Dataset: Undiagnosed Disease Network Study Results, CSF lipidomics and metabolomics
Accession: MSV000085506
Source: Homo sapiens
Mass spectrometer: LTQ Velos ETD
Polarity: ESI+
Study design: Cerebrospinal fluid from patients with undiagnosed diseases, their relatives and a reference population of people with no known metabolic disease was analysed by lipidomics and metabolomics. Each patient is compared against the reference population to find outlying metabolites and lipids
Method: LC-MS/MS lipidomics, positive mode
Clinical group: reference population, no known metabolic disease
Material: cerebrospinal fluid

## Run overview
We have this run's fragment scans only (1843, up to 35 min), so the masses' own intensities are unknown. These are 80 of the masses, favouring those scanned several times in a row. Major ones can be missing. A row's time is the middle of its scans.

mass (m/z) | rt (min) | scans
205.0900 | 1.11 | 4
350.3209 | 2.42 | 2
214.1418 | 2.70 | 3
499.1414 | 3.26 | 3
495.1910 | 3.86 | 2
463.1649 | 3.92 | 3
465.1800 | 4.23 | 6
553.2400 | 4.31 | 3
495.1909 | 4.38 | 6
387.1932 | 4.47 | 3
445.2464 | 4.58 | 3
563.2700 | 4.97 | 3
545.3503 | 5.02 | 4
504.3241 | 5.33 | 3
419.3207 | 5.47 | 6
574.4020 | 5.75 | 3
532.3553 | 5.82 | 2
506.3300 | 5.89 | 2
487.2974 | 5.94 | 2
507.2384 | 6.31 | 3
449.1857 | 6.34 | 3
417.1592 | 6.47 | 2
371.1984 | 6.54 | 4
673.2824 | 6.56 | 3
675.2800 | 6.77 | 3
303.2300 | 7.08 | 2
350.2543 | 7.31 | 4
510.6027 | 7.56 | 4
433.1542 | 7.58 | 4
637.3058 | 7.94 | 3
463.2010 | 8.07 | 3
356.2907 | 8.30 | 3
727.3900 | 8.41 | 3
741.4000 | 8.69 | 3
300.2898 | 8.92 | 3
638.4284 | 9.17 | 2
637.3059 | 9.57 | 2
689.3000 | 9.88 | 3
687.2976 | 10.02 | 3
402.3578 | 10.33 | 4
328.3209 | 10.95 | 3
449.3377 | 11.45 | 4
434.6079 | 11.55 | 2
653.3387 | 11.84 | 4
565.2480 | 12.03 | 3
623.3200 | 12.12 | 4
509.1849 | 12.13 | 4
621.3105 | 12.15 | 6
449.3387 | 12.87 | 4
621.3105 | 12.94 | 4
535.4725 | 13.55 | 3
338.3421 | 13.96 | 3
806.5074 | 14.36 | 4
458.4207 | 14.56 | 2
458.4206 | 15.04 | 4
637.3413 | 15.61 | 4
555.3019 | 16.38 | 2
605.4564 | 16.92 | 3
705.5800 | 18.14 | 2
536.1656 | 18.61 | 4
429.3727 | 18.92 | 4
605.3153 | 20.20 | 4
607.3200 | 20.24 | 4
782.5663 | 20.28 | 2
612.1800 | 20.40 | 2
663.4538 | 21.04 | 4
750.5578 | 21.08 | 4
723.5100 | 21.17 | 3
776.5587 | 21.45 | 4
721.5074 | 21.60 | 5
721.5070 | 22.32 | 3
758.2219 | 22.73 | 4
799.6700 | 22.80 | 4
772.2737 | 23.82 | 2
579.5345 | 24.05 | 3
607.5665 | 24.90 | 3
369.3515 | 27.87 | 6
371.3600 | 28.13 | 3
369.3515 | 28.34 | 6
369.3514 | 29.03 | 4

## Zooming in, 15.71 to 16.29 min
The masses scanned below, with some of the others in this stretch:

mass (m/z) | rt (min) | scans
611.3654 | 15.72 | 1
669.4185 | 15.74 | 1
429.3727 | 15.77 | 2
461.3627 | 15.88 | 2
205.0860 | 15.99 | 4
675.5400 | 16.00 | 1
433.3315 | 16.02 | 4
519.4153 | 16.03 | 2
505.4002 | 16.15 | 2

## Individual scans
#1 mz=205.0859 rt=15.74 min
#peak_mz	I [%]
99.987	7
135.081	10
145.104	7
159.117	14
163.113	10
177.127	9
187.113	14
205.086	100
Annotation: Ion formula probably C12H13O3+. A better scan would help confirm this.

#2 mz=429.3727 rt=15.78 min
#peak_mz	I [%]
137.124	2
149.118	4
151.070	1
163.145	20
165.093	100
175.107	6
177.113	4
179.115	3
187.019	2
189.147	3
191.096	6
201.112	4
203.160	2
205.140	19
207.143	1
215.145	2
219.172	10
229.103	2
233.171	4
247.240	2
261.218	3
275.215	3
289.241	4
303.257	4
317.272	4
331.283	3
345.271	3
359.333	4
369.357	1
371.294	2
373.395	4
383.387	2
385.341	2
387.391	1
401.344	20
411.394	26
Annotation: Ion formula probably C29H49O2+. Some main peaks are unassigned, so the spectrum may be mixed.

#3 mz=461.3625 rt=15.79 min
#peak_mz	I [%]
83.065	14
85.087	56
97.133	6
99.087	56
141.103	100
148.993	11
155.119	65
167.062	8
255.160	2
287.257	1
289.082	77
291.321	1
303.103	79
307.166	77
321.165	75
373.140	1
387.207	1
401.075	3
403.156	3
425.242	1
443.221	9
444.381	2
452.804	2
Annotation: Ion formula probably C29H49O4+. A better scan would help confirm this. Some main peaks are unassigned, so the spectrum may be mixed.

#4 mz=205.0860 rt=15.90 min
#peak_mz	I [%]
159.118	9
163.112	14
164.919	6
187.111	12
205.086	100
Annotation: Ion formula probably C12H13O3+. A better scan would help confirm this.

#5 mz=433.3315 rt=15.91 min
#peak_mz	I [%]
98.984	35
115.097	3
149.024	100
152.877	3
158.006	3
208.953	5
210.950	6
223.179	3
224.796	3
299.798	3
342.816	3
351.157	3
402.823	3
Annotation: Ion formula probably C27H45O4+.
Possible structures for C27H44O4 [M+H]+ (probability):
  2-O-decyl 1-O-nonyl benzene-1,2-dicarboxylate, CCCCCCCCCCOC(=O)c1ccccc1C(=O)OCCCCCCCCC (0.16)
  other (0.84)
Peak assignments:
  149.024: C8H5O3+

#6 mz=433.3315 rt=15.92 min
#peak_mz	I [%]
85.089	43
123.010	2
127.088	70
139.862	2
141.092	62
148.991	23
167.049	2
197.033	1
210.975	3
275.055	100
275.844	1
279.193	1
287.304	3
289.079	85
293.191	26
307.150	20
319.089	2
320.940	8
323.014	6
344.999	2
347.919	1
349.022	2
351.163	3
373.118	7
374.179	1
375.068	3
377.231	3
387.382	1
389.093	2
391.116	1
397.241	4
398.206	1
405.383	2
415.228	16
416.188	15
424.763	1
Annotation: Ion formula probably C27H45O4+. A better scan would help confirm this. Some main peaks are unassigned, so the spectrum may be mixed.

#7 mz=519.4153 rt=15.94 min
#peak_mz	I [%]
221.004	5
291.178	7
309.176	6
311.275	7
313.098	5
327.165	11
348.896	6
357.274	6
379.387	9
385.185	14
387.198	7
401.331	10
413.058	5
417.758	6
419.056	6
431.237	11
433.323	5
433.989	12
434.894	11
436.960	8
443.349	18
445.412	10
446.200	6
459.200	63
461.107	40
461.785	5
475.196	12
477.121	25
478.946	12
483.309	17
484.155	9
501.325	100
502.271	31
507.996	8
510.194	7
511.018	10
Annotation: Ion formula probably C31H55N2O4+. A better scan would help confirm this. Some main peaks are unassigned, so the spectrum may be mixed.

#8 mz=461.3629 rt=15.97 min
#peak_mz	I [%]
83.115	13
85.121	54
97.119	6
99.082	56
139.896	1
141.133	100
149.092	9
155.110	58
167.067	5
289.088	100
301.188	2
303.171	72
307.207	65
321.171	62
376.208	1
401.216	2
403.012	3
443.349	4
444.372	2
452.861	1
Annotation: Ion formula C29H49O4+; adduct and structure open. A better scan would help confirm this. Some main peaks are unassigned, so the spectrum may be mixed.

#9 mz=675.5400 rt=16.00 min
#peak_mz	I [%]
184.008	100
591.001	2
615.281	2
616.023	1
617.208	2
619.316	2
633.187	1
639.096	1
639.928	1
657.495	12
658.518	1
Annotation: Ion formula probably C37H76N2O6P+. A better scan would help confirm this.

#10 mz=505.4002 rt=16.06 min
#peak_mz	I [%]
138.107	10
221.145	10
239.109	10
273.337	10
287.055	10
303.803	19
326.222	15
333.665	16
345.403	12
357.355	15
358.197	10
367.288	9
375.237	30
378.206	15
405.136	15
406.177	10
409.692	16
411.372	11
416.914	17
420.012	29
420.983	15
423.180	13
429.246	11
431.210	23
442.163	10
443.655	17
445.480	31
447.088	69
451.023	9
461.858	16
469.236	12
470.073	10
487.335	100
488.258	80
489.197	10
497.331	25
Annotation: Ion formula probably C30H53N2O4+. A better scan would help confirm this. Some main peaks are unassigned, so the spectrum may be mixed.

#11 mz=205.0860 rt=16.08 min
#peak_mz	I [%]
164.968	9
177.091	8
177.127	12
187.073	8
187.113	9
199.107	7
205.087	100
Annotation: Ion formula probably C12H13O3+. A better scan would help confirm this.

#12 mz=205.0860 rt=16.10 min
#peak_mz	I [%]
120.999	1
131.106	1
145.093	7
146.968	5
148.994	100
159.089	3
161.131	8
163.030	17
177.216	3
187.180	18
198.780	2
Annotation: Ion formula probably C12H13O3+. A better scan would help confirm this. Some main peaks are unassigned, so the spectrum may be mixed.

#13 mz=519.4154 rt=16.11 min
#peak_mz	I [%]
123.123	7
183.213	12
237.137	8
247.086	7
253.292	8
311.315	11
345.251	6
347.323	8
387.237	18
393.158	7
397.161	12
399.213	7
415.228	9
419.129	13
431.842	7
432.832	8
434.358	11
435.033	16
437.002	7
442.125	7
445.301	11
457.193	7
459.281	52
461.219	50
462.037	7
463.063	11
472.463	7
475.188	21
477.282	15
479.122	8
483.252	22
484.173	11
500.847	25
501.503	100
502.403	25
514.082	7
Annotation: Ion formula probably C31H55N2O4+. A better scan would help confirm this. Some main peaks are unassigned, so the spectrum may be mixed.

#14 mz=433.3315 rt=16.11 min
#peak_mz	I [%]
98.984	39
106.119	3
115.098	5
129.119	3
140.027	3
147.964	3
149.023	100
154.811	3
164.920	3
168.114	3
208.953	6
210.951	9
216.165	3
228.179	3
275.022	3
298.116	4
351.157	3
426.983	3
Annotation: Ion formula probably C27H45O4+.
Possible structures for C27H44O4 [M+H]+ (probability):
  2-O-decyl 1-O-nonyl benzene-1,2-dicarboxylate, CCCCCCCCCCOC(=O)c1ccccc1C(=O)OCCCCCCCCC (0.16)
  other (0.84)
Peak assignments:
  149.023: C8H5O3+

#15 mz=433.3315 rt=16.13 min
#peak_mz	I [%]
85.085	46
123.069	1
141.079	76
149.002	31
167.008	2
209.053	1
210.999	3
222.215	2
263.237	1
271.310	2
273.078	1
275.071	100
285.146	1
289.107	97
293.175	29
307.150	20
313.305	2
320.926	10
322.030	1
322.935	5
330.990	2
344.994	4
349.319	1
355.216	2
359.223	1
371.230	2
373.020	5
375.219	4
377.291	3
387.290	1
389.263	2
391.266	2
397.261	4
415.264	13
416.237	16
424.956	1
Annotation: Ion formula probably C27H45O4+. A better scan would help confirm this. Some main peaks are unassigned, so the spectrum may be mixed.

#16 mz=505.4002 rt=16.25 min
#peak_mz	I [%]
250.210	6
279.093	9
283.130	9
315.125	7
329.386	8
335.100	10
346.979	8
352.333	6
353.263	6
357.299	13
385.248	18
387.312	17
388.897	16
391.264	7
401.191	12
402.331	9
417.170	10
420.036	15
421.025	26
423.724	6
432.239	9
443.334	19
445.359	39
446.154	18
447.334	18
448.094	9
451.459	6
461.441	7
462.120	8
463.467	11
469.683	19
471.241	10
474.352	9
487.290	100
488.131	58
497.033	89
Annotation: Ion formula probably C30H53N2O4+. A better scan would help confirm this. Some main peaks are unassigned, so the spectrum may be mixed.

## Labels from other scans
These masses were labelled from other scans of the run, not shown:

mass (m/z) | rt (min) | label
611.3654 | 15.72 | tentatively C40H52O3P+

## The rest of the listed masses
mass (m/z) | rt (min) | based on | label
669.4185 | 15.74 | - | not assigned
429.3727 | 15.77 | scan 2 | tentatively C29H49O2+ (the spectrum may be mixed)
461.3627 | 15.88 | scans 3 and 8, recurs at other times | tentatively C29H49O4+ (the spectrum may be mixed) (perhaps background, or a peak's tail)
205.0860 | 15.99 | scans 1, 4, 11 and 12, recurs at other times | tentatively C12H13O3+ (perhaps background, or a peak's tail)
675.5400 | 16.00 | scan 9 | tentatively C37H76N2O6P+
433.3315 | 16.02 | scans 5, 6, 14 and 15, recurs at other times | tentatively C27H45O4+ (perhaps background, or a peak's tail)
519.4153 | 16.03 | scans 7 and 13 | tentatively C31H55N2O4+ (the spectrum may be mixed)
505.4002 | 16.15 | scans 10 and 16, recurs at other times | tentatively C30H53N2O4+ (the spectrum may be mixed) (perhaps background, or a peak's tail)